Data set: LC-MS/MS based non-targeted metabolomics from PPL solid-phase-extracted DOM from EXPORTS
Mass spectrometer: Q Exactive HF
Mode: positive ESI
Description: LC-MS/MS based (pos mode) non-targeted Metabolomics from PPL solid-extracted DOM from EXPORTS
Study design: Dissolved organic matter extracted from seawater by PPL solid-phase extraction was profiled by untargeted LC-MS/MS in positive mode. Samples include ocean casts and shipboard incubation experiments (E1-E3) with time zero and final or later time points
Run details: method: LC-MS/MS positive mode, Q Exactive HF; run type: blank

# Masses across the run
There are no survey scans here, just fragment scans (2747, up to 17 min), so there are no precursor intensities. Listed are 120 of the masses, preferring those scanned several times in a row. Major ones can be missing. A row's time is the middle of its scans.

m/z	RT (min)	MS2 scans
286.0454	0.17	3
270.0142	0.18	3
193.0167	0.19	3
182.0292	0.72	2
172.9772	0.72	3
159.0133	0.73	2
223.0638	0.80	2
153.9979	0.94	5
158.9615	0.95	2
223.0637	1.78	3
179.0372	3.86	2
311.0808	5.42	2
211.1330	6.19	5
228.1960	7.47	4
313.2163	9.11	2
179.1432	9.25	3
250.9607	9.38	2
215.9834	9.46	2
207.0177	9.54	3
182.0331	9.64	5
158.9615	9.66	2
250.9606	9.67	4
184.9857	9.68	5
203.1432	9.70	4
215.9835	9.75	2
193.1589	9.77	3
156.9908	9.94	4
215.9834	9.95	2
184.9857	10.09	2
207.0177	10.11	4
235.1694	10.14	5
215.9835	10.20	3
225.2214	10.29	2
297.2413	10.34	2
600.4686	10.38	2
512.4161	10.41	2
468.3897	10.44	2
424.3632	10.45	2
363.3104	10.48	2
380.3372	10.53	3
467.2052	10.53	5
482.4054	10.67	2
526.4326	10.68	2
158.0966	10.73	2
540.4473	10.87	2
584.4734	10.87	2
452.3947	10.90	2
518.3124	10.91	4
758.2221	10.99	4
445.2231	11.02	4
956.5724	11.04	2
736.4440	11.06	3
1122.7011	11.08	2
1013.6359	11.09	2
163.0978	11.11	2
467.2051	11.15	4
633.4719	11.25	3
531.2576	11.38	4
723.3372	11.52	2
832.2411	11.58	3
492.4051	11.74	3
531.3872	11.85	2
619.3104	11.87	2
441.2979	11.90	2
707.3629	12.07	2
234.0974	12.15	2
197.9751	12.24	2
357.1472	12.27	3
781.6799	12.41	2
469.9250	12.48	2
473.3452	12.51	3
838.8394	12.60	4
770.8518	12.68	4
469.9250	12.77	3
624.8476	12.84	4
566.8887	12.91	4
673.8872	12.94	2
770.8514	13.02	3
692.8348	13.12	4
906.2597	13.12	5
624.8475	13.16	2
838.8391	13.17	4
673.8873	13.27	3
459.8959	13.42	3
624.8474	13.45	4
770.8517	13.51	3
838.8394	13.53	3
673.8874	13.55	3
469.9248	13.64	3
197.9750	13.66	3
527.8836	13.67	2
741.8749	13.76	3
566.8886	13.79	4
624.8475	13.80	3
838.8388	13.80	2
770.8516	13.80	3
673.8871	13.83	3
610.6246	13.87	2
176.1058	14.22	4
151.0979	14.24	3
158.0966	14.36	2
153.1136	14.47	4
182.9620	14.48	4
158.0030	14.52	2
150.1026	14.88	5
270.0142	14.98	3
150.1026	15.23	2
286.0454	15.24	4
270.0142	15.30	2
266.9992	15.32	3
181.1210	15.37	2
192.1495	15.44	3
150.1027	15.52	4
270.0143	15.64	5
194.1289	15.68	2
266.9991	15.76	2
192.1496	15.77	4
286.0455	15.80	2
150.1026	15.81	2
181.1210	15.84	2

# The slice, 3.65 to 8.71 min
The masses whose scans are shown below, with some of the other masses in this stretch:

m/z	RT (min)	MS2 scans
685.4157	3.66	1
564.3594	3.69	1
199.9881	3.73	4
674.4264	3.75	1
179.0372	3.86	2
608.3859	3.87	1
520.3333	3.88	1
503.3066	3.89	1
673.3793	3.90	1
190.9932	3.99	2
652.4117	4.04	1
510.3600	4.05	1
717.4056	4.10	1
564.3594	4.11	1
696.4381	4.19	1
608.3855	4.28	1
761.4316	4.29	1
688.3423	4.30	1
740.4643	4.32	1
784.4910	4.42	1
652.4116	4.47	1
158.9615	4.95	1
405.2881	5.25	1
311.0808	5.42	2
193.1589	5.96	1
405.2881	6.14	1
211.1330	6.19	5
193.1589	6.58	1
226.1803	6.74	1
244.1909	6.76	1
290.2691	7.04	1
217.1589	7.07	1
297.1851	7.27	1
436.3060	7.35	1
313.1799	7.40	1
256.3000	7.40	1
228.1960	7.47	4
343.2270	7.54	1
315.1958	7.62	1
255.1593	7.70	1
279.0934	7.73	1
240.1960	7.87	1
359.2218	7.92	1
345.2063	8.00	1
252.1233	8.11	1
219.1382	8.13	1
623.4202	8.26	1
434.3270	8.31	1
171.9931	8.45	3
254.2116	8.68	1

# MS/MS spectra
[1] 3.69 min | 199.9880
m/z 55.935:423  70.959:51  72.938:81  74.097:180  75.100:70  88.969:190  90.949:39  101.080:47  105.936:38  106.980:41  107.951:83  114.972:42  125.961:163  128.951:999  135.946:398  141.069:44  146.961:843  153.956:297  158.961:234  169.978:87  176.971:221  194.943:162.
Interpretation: Likely inorganic or metal-containing ion. (p = 0.80)

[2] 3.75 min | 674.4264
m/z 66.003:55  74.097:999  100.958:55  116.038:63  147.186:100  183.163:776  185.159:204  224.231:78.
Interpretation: Tentative formulas, best first: C38H60NO9+ 0.30. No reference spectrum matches.

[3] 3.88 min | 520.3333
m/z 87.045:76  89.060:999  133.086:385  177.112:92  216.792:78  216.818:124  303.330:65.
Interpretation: C22H46O12, seen as [M+NH4]+; assigned to undecaethylene glycol, OCCOCCOCCOCCOCCOCCOCCOCCOCCOCCOCCO. (p = 0.94). Likely class: Organooxygen compounds.
Possible structures for C22H46O12 [M+NH4]+ (probability):
  undecaethylene glycol, OCCOCCOCCOCCOCCOCCOCCOCCOCCOCCOCCO, p=0.94
  other, p=0.06
Peak formulas, by exact mass:
  87.045 = C4H7O2+
  89.060 = C4H9O2+
  133.086 = C6H13O3+
  177.112 = C8H17O4+

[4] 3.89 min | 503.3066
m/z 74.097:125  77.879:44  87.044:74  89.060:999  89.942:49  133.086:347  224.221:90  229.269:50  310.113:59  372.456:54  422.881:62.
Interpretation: Comes out with scan 3, and the two masses fit one molecule, C22H46O12, as [M+NH4]+ there and [M+H]+ here. [M+H]+ of C22H46O12; best candidate, uncertain: undecaethylene glycol, OCCOCCOCCOCCOCCOCCOCCOCCOCCOCCOCCO. Another ion of the same compound would help confirm this. (p = 0.56).
Peak formulas, by exact mass:
  87.044 = C4H7O2+
  89.060 = C4H9O2+
  133.086 = C6H13O3+

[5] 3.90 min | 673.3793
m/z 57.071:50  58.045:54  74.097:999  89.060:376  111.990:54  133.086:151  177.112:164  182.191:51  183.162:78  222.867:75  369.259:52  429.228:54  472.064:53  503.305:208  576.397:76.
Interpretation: No formula scored well. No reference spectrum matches.

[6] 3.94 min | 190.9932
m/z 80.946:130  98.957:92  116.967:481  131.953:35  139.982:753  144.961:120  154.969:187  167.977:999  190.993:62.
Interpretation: Likely inorganic or metal-containing ion. (p = 0.80)

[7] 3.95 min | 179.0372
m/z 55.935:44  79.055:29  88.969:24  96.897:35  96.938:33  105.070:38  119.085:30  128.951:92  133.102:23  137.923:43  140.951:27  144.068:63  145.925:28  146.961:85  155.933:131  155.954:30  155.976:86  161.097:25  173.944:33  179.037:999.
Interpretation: Likely inorganic or metal-containing ion. (p = 0.80)

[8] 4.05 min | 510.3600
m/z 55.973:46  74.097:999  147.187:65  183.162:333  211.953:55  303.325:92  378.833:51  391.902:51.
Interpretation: Tentative formulas, best first: C29H52NO4S+ 0.19. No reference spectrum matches.

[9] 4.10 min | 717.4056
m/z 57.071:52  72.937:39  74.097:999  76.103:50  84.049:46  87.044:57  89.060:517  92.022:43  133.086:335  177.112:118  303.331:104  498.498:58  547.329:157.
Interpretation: No formula scored well. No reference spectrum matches.

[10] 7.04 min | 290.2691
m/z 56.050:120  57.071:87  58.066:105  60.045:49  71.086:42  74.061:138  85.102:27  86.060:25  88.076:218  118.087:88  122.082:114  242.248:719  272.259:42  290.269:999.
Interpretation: Likely formula C16H35NO3 ([M+H]+, ion C16H36NO3+). (p = 0.90). Likely class: Organonitrogen compounds.
Possible structures for C16H35NO3 [M+H]+ (probability):
  N,N-bis(2-hydroxyethyl)dodecan-1-amine oxide, CCCCCCCCCCCC[N+]([O-])(CCO)CCO, p=0.49
  other, p=0.51
Peak formulas, by exact mass:
  56.050 = C3H6N+
  57.071 = C4H9+
  58.066 = C3H8N+
  60.045 = C2H6NO+
  71.086 = C5H11+
  74.061 = C3H8NO+
  88.076 = C4H10NO+
  118.087 = C5H12NO2+
  122.082 = C4H12NO3+
  242.248 = C15H32NO+ loss of CH4O2
  272.259 = C16H34NO2+ loss of H2O
  290.269 = precursor

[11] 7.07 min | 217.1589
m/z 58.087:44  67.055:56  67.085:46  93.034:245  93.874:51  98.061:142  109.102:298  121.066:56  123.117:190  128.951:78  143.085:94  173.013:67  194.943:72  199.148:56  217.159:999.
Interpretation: Composition C15H21O+; not identified further. (p = 0.99).
Peak formulas, by exact mass:
  67.055 = C5H7+
  93.034 = C6H5O+
  109.102 = C8H13+
  121.066 = C8H9O+ loss of C7H12
  123.117 = C9H15+ loss of C6H6O
  143.085 = C11H11+ loss of C4H10O
  199.148 = C15H19+ loss of H2O
  217.159 = precursor

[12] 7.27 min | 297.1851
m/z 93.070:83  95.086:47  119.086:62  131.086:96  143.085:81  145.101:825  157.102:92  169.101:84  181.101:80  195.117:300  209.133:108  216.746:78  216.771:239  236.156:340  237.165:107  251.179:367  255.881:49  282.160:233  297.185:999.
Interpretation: Composition C20H25O2+; not identified further. (p = 1.00). Likely class: Prenol lipids.
Peak formulas, by exact mass:
  93.070 = C7H9+
  95.086 = C7H11+
  119.086 = C9H11+
  131.086 = C10H11+
  143.085 = C11H11+
  145.101 = C11H13+
  157.102 = C12H13+
  169.101 = C13H13+
  181.101 = C14H13+
  195.117 = C15H15+
  209.133 = C16H17+ loss of C4H8O2
  237.165 = C18H21+ loss of C2H4O2
  297.185 = precursor

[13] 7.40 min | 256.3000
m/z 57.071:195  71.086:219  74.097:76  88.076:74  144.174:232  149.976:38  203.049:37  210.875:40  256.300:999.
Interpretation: Composition C17H38N+; not identified further. (p = 1.00). Likely class: Organonitrogen compounds.
Peak formulas, by exact mass:
  57.071 = C4H9+
  71.086 = C5H11+
  74.097 = C4H12N+
  144.174 = C9H22N+
  256.300 = precursor

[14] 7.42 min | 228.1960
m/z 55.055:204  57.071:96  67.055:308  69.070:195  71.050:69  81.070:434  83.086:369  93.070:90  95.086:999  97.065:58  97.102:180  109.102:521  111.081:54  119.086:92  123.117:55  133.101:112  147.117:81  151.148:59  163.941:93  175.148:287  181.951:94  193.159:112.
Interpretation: Composition C13H26NO2+; not identified further. (p = 1.00).
Peak formulas, by exact mass:
  55.055 = C4H7+
  57.071 = C4H9+
  67.055 = C5H7+
  69.070 = C5H9+
  71.050 = C4H7O+
  81.070 = C6H9+
  83.086 = C6H11+
  93.070 = C7H9+
  95.086 = C7H11+
  97.065 = C6H9O+
  97.102 = C7H13+
  109.102 = C8H13+
  111.081 = C7H11O+
  119.086 = C9H11+
  123.117 = C9H15+
  133.101 = C10H13+
  147.117 = C11H15+
  151.148 = C11H19+ loss of C2H7NO2
  175.148 = C13H19+ loss of 2 H2O + NH3
  193.159 = C13H21O+ loss of H2O + NH3

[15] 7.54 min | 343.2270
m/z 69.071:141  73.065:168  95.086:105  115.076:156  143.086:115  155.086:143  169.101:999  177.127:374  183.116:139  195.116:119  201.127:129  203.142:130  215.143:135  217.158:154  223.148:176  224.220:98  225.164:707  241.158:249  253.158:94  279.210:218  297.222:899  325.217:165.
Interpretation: Composition C22H31O3+; not identified further. (p = 1.00).
Peak formulas, by exact mass:
  69.071 = C5H9+
  73.065 = C4H9O+
  95.086 = C7H11+
  115.076 = C6H11O2+
  143.086 = C11H11+
  155.086 = C12H11+
  169.101 = C13H13+
  177.127 = C12H17O+
  215.143 = C15H19O+
  225.164 = C17H21+
  297.222 = C21H29O+ loss of CH2O2
  325.217 = C22H29O2+ loss of H2O

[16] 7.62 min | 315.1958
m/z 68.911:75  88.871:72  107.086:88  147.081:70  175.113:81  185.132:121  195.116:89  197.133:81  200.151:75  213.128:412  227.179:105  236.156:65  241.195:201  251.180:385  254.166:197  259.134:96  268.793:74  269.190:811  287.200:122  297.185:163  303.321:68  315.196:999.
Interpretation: Composition C20H27O3+; not identified further. (p = 1.00).
Peak formulas, by exact mass:
  107.086 = C8H11+
  147.081 = C10H11O+
  175.113 = C12H15O+
  185.132 = C14H17+
  197.133 = C15H17+
  213.128 = C15H17O+
  251.180 = C19H23+ loss of CH2O2 + H2O
  259.134 = C16H19O3+ loss of C4H8
  269.190 = C19H25O+ loss of CH2O2
  297.185 = C20H25O2+ loss of H2O
  315.196 = precursor

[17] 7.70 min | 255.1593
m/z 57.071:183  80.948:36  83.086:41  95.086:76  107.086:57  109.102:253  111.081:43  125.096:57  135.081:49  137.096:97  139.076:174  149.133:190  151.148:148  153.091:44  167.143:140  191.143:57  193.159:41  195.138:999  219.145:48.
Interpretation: Likely formula C14H22O4 ([M+H]+, ion C14H23O4+). (p = 0.91).
Peak formulas, by exact mass:
  57.071 = C4H9+
  83.086 = C6H11+
  95.086 = C7H11+
  107.086 = C8H11+
  109.102 = C8H13+
  111.081 = C7H11O+
  125.096 = C8H13O+
  135.081 = C9H11O+
  137.096 = C9H13O+
  139.076 = C8H11O2+
  149.133 = C11H17+
  151.148 = C11H19+
  153.091 = C9H13O2+
  167.143 = C11H19O+ loss of C3H4O3
  191.143 = C13H19O+ loss of CH2O2 + H2O
  193.159 = C13H21O+ loss of CH2O3
  195.138 = C12H19O2+ loss of C2H4O2

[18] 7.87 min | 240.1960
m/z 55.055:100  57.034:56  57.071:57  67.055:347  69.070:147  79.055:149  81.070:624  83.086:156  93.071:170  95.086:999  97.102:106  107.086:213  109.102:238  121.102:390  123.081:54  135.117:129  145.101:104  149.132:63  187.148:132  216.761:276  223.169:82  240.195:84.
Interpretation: Composition C14H26NO2+; not identified further. (p = 0.99).
Peak formulas, by exact mass:
  55.055 = C4H7+
  57.034 = C3H5O+
  57.071 = C4H9+
  67.055 = C5H7+
  69.070 = C5H9+
  79.055 = C6H7+
  81.070 = C6H9+
  83.086 = C6H11+
  93.071 = C7H9+
  95.086 = C7H11+
  97.102 = C7H13+
  107.086 = C8H11+
  109.102 = C8H13+
  121.102 = C9H13+
  123.081 = C8H11O+
  135.117 = C10H15+
  145.101 = C11H13+
  149.132 = C11H17+ loss of C3H9NO2
  187.148 = C14H19+ loss of 2 H2O + NH3
  240.195 = precursor

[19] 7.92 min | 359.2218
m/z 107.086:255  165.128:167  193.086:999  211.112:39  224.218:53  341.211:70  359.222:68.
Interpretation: Composition C22H31O4+; not identified further. (p = 1.00).
Peak formulas, by exact mass:
  107.086 = C8H11+
  165.128 = C11H17O+
  193.086 = C11H13O3+
  359.222 = precursor

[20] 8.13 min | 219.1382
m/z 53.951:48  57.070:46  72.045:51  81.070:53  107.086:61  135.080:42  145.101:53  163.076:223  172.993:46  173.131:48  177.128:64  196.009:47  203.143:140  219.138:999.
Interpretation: Composition C14H19O2+; not identified further. (p = 0.99).
Peak formulas, by exact mass:
  57.070 = C4H9+
  81.070 = C6H9+
  107.086 = C8H11+
  135.080 = C9H11O+ loss of C5H8O
  145.101 = C11H13+ loss of C3H6O2
  163.076 = C10H11O2+ loss of C4H8
  177.128 = C12H17O+ loss of C2H2O
  219.138 = precursor

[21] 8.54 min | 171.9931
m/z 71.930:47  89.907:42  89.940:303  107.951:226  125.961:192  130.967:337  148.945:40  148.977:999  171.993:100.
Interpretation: Likely inorganic or metal-containing ion. (p = 0.80)

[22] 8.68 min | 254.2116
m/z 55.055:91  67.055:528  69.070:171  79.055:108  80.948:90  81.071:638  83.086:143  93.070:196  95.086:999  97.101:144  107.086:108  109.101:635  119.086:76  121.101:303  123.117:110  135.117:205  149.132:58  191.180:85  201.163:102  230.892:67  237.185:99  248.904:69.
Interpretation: Composition C15H28NO2+; not identified further. (p = 1.00).
Peak formulas, by exact mass:
  55.055 = C4H7+
  67.055 = C5H7+
  69.070 = C5H9+
  79.055 = C6H7+
  81.071 = C6H9+
  83.086 = C6H11+
  93.070 = C7H9+
  95.086 = C7H11+
  97.101 = C7H13+
  107.086 = C8H11+
  109.101 = C8H13+
  119.086 = C9H11+
  121.101 = C9H13+
  123.117 = C9H15+
  135.117 = C10H15+
  149.132 = C11H17+
  191.180 = C14H23+ loss of CH5NO2
  237.185 = C15H25O2+ loss of NH3

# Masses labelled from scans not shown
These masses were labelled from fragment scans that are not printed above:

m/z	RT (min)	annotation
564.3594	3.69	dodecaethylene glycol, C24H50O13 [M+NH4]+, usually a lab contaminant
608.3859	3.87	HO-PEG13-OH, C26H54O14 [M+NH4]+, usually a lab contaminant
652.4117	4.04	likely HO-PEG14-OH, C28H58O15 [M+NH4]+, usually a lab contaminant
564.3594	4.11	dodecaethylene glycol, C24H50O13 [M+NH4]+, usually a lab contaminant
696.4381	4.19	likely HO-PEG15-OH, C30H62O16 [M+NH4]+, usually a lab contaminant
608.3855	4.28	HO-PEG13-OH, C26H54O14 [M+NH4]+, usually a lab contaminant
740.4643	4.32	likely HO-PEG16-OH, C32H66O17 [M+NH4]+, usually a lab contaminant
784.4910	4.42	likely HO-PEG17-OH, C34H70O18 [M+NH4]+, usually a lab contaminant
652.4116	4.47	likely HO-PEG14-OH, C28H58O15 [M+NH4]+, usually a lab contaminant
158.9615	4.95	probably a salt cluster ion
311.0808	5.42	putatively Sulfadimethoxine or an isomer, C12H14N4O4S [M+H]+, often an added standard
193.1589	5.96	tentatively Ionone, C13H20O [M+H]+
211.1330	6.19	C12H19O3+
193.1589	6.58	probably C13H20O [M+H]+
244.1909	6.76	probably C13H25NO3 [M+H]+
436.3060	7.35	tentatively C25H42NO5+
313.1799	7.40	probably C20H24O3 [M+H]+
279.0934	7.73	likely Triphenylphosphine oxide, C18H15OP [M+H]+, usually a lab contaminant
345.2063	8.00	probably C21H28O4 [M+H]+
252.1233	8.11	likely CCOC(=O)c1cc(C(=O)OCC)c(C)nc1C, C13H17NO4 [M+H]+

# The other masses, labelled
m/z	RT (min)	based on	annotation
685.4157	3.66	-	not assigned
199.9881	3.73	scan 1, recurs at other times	probably an inorganic or metal-containing ion (perhaps background, or a peak's tail)
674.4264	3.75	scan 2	not assigned
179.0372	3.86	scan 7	probably an inorganic or metal-containing ion
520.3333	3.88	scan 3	undecaethylene glycol, C22H46O12 [M+NH4]+, usually a lab contaminant
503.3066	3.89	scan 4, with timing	probably [M+H]+ of the molecule that gives 520.3333 (undecaethylene glycol), usually a lab contaminant
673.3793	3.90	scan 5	not assigned
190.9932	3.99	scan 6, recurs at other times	probably an inorganic or metal-containing ion (perhaps background, or a peak's tail)
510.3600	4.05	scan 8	not assigned
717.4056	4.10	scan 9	not assigned
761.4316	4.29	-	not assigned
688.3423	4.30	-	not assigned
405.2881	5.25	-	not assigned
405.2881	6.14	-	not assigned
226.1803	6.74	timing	probably [M+H-H2O]+ of the molecule that gives 244.1909 (C13H25NO3)
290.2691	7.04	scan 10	probably C16H35NO3 [M+H]+
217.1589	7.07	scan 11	C15H21O+
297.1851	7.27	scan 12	C20H25O2+
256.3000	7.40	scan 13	C17H38N+
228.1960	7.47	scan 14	C13H26NO2+
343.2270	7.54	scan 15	C22H31O3+
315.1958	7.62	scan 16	C20H27O3+
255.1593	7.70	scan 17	probably C14H22O4 [M+H]+
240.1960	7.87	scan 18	C14H26NO2+
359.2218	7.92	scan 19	C22H31O4+
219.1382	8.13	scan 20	C14H19O2+
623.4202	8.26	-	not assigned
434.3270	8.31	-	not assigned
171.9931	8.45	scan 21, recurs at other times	probably an inorganic or metal-containing ion (perhaps background, or a peak's tail)
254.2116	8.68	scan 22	C15H28NO2+

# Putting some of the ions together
- At 3.88 min, 2 masses probably come from one molecule, undecaethylene glycol (C22H46O12), usually a lab contaminant: 520.3333 [M+NH4]+ and 503.3066 [M+H]+.
- At 6.76 min, 2 masses probably come from one molecule, C13H25NO3: 244.1909 [M+H]+ and 226.1803 [M+H-H2O]+.